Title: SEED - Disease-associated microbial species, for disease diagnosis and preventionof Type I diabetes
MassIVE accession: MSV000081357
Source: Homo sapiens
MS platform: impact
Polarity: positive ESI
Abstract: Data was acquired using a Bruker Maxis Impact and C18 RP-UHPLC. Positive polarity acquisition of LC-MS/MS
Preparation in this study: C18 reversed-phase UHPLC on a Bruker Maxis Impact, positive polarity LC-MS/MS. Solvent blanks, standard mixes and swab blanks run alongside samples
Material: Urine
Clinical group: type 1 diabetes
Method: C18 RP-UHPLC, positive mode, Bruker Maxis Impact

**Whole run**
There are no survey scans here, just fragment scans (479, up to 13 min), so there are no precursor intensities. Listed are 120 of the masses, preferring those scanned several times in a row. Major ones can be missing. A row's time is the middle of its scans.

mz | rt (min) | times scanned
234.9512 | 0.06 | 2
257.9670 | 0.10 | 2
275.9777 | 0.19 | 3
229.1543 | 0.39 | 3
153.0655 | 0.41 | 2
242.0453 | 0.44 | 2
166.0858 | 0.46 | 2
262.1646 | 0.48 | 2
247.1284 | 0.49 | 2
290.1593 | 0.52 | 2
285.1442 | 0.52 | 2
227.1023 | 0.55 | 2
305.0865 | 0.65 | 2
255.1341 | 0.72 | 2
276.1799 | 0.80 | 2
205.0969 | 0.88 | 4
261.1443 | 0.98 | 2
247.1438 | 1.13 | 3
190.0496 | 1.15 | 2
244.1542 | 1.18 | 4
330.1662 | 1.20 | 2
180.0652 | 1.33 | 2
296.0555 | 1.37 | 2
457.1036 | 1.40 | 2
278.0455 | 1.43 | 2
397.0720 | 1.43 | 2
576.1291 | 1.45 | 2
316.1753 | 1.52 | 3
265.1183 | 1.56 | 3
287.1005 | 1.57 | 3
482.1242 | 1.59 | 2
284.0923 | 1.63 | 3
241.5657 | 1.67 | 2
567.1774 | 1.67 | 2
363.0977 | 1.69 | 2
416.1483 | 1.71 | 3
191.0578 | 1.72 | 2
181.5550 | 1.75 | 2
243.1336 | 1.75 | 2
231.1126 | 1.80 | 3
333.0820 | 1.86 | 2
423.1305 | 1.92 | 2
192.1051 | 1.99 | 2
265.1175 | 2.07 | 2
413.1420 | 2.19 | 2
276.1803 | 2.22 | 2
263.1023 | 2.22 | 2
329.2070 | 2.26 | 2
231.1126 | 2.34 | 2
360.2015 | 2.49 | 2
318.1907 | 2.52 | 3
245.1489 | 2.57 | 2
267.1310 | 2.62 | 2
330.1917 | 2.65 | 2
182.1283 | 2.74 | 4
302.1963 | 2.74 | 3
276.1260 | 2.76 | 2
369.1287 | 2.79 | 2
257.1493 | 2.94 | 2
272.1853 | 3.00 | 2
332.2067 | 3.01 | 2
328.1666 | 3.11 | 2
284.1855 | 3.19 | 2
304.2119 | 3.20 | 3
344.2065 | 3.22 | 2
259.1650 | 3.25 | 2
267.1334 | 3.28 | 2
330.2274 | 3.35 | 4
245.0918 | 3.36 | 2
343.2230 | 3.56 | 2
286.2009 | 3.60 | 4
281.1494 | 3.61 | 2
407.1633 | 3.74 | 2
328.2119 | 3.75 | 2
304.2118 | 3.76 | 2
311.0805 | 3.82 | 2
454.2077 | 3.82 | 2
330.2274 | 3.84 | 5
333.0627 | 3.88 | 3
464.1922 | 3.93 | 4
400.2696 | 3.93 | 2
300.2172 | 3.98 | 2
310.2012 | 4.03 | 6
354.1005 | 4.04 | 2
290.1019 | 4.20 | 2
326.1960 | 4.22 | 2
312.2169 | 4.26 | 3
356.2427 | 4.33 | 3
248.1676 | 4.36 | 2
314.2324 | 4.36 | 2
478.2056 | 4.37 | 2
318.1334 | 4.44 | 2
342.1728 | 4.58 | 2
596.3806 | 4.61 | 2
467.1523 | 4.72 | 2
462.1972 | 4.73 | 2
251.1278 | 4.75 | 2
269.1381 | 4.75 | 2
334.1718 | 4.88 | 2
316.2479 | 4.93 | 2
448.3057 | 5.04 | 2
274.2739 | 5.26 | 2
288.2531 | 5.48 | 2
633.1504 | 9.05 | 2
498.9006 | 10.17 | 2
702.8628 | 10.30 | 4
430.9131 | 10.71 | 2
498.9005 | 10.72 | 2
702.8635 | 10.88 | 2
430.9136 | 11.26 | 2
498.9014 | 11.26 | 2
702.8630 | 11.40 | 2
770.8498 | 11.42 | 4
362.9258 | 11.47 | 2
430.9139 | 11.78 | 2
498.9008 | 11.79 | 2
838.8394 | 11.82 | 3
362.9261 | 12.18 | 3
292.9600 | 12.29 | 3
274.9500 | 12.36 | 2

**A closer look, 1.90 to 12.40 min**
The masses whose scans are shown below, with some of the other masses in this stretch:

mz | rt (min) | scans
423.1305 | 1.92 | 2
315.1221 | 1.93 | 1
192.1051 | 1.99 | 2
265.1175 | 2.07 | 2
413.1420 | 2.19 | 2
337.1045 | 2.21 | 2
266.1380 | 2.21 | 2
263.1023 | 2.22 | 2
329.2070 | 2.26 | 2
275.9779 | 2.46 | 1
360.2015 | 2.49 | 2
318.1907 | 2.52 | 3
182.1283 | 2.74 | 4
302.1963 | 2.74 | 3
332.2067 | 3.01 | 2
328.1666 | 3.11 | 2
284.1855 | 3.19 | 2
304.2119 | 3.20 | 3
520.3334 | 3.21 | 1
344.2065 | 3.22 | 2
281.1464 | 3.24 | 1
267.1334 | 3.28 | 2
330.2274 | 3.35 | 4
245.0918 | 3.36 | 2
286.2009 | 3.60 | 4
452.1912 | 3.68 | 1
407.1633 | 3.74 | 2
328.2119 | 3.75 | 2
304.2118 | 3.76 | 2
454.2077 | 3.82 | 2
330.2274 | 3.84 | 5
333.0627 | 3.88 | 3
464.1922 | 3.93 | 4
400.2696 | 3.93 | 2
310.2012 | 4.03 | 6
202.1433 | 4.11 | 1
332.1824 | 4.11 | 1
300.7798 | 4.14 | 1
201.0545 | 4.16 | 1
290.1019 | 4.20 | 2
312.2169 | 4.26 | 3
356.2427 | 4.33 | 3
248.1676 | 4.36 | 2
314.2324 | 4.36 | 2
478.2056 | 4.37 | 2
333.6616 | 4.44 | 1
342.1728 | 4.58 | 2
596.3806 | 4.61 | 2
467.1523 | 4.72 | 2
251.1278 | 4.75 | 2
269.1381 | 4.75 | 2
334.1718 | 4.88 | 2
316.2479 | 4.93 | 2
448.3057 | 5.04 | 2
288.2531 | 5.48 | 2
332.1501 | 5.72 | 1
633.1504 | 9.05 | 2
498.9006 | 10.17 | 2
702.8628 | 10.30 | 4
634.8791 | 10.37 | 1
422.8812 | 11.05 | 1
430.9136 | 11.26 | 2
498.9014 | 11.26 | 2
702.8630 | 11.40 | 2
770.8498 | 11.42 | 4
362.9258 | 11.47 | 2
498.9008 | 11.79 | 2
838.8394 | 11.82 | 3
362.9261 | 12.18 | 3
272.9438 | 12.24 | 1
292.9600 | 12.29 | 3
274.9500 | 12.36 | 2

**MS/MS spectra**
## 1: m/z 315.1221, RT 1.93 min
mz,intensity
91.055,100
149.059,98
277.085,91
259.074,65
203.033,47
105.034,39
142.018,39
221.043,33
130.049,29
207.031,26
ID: Assigned product ions: 221.043 C11H9O5+, 203.033 C11H7O4+, 149.059 C9H9O2+, 105.034 C7H5O+, 91.055 C7H7+. Best ion formula, uncertain: C18H19O5+.

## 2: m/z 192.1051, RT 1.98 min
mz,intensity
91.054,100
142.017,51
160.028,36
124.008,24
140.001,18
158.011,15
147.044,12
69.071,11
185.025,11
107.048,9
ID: Composition C8H18NO2S+; not identified further. A better scan would help confirm this. Some main peaks are unassigned, so the spectrum may be mixed.

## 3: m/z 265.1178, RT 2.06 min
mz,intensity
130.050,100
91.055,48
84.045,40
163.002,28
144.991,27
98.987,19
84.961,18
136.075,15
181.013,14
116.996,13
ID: Peaks explained: 130.050 C5H8NO3+, 91.055 C7H7+, 84.045 C4H6NO+. [M+H]+ of C13H16N2O4; probably Phenylacetylglutamine, NC(=O)CCC(NC(=O)Cc1ccccc1)C(=O)O or a near isomer. Estimated probability 0.87. Class: Carboxylic acids and derivatives.
Ranked candidates for C13H16N2O4 [M+H]+: Phenylacetylglutamine, NC(=O)CCC(NC(=O)Cc1ccccc1)C(=O)O, p=44% | something else, p=56%

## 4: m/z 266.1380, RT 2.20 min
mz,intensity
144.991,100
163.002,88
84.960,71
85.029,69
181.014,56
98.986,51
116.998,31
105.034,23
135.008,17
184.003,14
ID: Assigned ions: 105.034 C7H5O+, 85.029 C4H5O2+. Best ion formula, uncertain: C14H20NO4+. Some main peaks are unassigned, so the spectrum may be mixed.

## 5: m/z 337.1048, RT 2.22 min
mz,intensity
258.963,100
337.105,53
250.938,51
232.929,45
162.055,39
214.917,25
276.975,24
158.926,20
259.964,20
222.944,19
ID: Best ion formula, uncertain: C18H18NaO5+. This ion alone may not settle the call. Some main peaks are unassigned, so the spectrum may be mixed.

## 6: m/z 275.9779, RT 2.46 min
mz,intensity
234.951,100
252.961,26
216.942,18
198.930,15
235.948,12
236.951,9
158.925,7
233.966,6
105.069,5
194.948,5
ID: Likely inorganic or metal-containing ion. Estimated probability 0.80.

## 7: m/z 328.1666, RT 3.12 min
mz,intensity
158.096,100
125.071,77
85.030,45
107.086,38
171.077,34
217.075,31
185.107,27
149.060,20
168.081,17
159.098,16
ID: Small ions: 158.096 C11H12N+, 107.086 C8H11+.

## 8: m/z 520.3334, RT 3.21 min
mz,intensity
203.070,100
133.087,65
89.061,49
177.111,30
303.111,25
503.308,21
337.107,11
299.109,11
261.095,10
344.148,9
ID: Fragment formulas: 203.070 C12H11O3+, 177.111 C8H17O4+, 133.087 C6H13O3+. Likely undecaethylene glycol, OCCOCCOCCOCCOCCOCCOCCOCCOCCOCCOCCO (C22H46O12, [M+NH4]+). Estimated probability 0.76.
Ranked candidates for C22H46O12 [M+NH4]+: undecaethylene glycol, OCCOCCOCCOCCOCCOCCOCCOCCOCCOCCOCCO, p=76% | something else, p=24%

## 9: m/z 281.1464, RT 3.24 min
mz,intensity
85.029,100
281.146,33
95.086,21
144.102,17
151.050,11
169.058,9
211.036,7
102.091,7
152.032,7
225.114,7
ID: [M+Na]+ of C12H22N2O4; a weak lead is 4-methylhexanoylglutamine, CCC(C)CCC(=O)NC(CCC(N)=O)C(=O)O or something close to it. Estimated probability 0.52. Class: Carboxylic acids and derivatives. This ion alone may not settle the call.

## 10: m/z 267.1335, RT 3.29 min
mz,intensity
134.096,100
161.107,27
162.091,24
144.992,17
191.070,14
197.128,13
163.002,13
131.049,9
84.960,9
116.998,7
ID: Ion C13H19N2O4+, likely [M+H]+ of C13H18N2O4; structure open. Estimated probability 0.81. Class: Carboxylic acids and derivatives. A better scan would help confirm this.
Ranked candidates for C13H18N2O4 [M+H]+: CC(=O)NC(CCCCn1cccc1C=O)C(=O)O (in silico), p=16% | something else, p=84%

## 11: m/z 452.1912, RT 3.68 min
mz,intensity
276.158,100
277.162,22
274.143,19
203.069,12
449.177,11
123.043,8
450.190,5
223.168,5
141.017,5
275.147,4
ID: Fragments: 276.158 C16H22NO3+, 274.143 C16H20NO3+, 203.069 C12H11O3+, 123.043 C7H7O2+. Ion C22H30NO9+, likely [M+H]+ of C22H29NO9; structure open. Estimated probability 0.85.

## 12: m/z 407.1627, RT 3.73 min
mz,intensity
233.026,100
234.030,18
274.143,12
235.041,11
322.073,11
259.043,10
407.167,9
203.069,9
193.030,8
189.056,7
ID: Not annotated.

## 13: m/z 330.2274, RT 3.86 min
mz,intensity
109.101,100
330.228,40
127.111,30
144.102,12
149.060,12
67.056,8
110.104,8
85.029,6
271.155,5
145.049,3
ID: Peaks explained: 144.102 C7H14NO2+, 127.111 C8H15O+, 109.101 C8H13+. Ion C17H32NO5+, likely [M+H]+ of C17H31NO5; structure open. Estimated probability 0.88.

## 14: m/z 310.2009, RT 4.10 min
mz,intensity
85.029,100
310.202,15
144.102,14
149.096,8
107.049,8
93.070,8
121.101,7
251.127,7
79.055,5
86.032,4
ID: Assigned ions: 144.102 C7H14NO2+, 85.029 C4H5O2+. [M+H]+ of CAR 10:3, C17H27NO4 (rule-based lipid annotation).

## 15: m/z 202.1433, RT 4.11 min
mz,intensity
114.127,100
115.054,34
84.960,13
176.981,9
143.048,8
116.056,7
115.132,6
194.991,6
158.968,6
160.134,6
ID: Fragments: 160.134 C8H18NO2+, 114.127 C7H16N+. Likely N-Acetylaminooctanoic acid, CCCCCCC(NC(C)=O)C(=O)O (C10H19NO3, [M+H]+). Estimated probability 0.73. Class: Carboxylic acids and derivatives.
Ranked candidates for C10H19NO3 [M+H]+: N-Acetylaminooctanoic acid, CCCCCCC(NC(C)=O)C(=O)O, p=73% | something else, p=27%

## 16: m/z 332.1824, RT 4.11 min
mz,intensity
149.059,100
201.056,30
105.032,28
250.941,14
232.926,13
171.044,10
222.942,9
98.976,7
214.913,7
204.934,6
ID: Elutes with scan 14, and the two masses fit one molecule, C17H27NO4, as [M+H]+ there and [M+Na]+ here. Tentatively the lipid CAR 10:3 (C17H27NO4, [M+Na]+). This ion alone may not settle the call. Estimated probability 0.60.

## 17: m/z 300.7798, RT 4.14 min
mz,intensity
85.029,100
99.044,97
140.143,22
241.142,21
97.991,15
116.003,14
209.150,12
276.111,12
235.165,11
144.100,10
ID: Small ions: 99.044 C5H7O2+, 85.029 C4H5O2+.

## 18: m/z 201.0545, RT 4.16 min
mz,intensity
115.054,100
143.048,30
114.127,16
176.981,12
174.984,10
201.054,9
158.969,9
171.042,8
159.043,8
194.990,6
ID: Composition C12H9O3+; not identified further. A better scan would help confirm this. Estimated probability 0.93.

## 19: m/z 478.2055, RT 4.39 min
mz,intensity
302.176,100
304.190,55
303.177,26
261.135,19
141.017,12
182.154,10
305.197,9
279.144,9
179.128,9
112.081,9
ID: Fragments: 304.190 C18H26NO3+, 302.176 C18H24NO3+, 141.017 C6H5O4+. Best ion formula, uncertain: C24H32NO9+. Estimated probability 0.79.

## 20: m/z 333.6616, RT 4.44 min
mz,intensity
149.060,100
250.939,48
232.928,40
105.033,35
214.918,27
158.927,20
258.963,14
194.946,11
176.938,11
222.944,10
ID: Unknown.

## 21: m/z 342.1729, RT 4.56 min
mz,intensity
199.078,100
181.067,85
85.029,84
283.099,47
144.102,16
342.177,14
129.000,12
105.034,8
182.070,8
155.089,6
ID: Precursor loses C3H9N to 283.099. Small ions: 144.102 C7H14NO2+, 85.029 C4H5O2+.

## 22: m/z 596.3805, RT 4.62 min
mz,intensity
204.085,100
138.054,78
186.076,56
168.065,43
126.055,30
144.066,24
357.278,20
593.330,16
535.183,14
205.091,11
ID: Fragment formulas: 204.085 C8H14NO5+, 186.076 C8H12NO4+, 168.065 C8H10NO3+, 138.054 C7H8NO2+. [M+H]+ of C32H53NO9; a weak lead is CC(=O)NC1C(OC2CC3C4CCC(C(C)CCC(=O)O)C4(C)CCC3C3(C)CCC(O)CC23)OC(CO)C(O)C1O or something close to it. Estimated probability 0.52.
Ranked candidates for C32H53NO9 [M+H]+: CC(=O)NC1C(OC2CC3C4CCC(C(C)CCC(=O)O)C4(C)CCC3C3(C)CCC(O)CC23)OC(CO)C(O)C1O, p=11% | CC(=O)NC1C(OC2CCC3(C)C(C2)CC(O)C2C3CCC3(C)C(C(C)CCC(=O)O)CCC23)OC(CO)C(O)C1O, p=8% | CC(=O)NC1C(OC2CC3CC(O)CCC3(C)C3CCC4(C)C(C(C)CCC(=O)O)CCC4C23)OC(CO)C(O)C1O, p=5% | CC(=O)NC1C(OC2CCC3(C)C(CCC4C3CC(O)C3(C)C(C(C)CCC(=O)O)CCC43)C2)OC(CO)C(O)C1O, p=5% | CC(=O)NC1C(OC2CCC3(C)C(C2)C(O)CC2C4CCC(C(C)CCC(=O)O)C4(C)CCC23)OC(CO)C(O)C1O, p=4% | something else, p=67%

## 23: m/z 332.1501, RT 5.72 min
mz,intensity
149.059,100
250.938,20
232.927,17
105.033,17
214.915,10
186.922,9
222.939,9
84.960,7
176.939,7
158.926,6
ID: Assigned product ions: 149.059 C9H9O2+, 105.033 C7H5O+. Likely Diethylene glycol dibenzoate, O=C(OCCOCCOC(=O)c1ccccc1)c1ccccc1 (C18H18O5, [M+NH4]+). Estimated probability 0.87. Class: Benzene and substituted derivatives.
Ranked candidates for C18H18O5 [M+NH4]+: Diethylene glycol dibenzoate, O=C(OCCOCCOC(=O)c1ccccc1)c1ccccc1, p=87% | 1-(1-benzoyloxyethoxy)ethyl benzoate, CC(OC(=O)c1ccccc1)OC(C)OC(=O)c1ccccc1, p=4% | something else, p=9%

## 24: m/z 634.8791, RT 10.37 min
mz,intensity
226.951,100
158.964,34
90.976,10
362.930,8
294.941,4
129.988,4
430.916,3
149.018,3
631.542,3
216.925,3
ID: Likely salt cluster ion. Estimated probability 0.80.

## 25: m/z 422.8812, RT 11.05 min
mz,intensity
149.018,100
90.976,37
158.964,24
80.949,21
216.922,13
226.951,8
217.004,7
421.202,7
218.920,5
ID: Likely inorganic or metal-containing ion. Estimated probability 0.80.

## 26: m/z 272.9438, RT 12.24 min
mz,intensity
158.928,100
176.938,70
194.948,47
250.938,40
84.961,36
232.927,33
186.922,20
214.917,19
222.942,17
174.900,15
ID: Likely inorganic or metal-containing ion. Estimated probability 0.80.

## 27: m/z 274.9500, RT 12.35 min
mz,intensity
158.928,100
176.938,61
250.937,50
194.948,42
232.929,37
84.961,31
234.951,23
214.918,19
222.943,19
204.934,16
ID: Likely inorganic or metal-containing ion. Estimated probability 0.80.

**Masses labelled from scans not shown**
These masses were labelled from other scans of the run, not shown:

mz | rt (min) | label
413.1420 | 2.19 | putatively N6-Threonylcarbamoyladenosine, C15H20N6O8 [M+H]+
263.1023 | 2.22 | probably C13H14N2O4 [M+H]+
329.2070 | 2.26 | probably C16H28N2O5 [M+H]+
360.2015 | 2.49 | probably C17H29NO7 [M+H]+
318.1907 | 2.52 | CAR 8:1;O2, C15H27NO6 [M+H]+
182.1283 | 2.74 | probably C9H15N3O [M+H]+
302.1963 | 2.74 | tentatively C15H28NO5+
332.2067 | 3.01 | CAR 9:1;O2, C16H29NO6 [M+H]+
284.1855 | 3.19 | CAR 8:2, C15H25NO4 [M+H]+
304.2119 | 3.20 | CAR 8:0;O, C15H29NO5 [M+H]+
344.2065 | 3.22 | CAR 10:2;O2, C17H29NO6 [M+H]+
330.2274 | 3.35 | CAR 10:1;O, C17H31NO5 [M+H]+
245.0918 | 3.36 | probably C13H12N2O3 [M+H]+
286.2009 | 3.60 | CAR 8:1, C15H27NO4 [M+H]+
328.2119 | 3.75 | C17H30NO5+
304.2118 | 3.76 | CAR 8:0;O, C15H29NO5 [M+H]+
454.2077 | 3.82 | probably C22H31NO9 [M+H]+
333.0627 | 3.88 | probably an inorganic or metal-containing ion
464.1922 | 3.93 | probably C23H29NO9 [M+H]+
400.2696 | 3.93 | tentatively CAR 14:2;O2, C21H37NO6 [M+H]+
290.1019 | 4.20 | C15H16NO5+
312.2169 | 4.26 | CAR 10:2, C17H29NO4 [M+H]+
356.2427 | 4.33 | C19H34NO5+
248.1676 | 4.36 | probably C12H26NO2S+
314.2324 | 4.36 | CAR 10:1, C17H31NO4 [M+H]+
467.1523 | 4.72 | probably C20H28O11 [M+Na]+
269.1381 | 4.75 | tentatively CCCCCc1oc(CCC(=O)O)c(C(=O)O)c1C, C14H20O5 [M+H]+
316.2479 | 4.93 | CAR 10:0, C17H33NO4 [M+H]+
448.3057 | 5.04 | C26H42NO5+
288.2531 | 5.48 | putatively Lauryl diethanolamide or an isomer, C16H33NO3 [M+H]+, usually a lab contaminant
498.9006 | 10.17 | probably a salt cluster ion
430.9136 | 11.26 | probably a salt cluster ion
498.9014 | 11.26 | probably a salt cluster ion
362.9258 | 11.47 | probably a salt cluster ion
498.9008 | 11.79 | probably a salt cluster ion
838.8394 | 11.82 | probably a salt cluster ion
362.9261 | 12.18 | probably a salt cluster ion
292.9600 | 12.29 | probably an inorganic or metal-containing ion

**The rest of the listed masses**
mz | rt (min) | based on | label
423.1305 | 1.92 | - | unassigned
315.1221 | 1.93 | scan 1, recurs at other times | tentatively C18H19O5+ (perhaps background, or a peak's tail)
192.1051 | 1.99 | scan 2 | probably C8H18NO2S+ (the spectrum may be mixed)
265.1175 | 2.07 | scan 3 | likely Phenylacetylglutamine or an isomer, C13H16N2O4 [M+H]+
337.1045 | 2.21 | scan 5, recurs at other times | tentatively C18H18NaO5+ (the spectrum may be mixed) (perhaps background, or a peak's tail)
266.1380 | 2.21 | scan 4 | tentatively C14H20NO4+ (the spectrum may be mixed)
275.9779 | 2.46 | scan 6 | probably an inorganic or metal-containing ion
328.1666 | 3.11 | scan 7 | unassigned
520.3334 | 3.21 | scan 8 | likely undecaethylene glycol, C22H46O12 [M+NH4]+, usually a lab contaminant
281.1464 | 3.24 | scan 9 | tentatively 4-methylhexanoylglutamine or an isomer, C12H22N2O4 [M+Na]+
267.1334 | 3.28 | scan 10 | probably C13H18N2O4 [M+H]+
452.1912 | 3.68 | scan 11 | probably C22H29NO9 [M+H]+
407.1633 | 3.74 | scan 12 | unassigned
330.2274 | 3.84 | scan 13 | probably C17H31NO5 [M+H]+
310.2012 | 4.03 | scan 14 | CAR 10:3, C17H27NO4 [M+H]+
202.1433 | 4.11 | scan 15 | likely N-Acetylaminooctanoic acid, C10H19NO3 [M+H]+
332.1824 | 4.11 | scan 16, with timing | probably [M+Na]+ of the molecule that gives 310.2012 (CAR 10:3)
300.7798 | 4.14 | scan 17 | unassigned
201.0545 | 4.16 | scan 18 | probably C12H9O3+
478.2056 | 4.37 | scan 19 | tentatively C24H32NO9+
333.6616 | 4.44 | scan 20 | unassigned
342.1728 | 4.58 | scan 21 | unassigned
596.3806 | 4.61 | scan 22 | tentatively CC(=O)NC1C(OC2CC3C4CCC(C(C)CCC(=O)O)C4(C)CCC3C3(C)CCC(O)CC23)OC(CO)C(O)C1O or an isomer, C32H53NO9 [M+H]+
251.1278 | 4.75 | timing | probably [M+H-H2O]+ of the molecule that gives 269.1381 (tentatively CCCCCc1oc(CCC(=O)O)c(C(=O)O)c1C)
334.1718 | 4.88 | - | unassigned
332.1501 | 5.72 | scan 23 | likely Diethylene glycol dibenzoate, C18H18O5 [M+NH4]+, usually a lab contaminant
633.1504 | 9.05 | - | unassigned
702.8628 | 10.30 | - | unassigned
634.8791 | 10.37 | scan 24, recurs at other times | probably a salt cluster ion (perhaps background, or a peak's tail)
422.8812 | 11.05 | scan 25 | probably an inorganic or metal-containing ion
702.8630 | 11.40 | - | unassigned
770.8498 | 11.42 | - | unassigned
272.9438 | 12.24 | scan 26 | probably an inorganic or metal-containing ion
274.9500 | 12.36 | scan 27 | probably an inorganic or metal-containing ion

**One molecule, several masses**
- At 4.03 min, 2 masses probably come from one molecule, CAR 10:3 (C17H27NO4): 310.2012 [M+H]+ and 332.1824 [M+Na]+.
- At 4.75 min, 2 masses probably come from one molecule, tentatively CCCCCc1oc(CCC(=O)O)c(C(=O)O)c1C (C14H20O5): 269.1381 [M+H]+ and 251.1278 [M+H-H2O]+.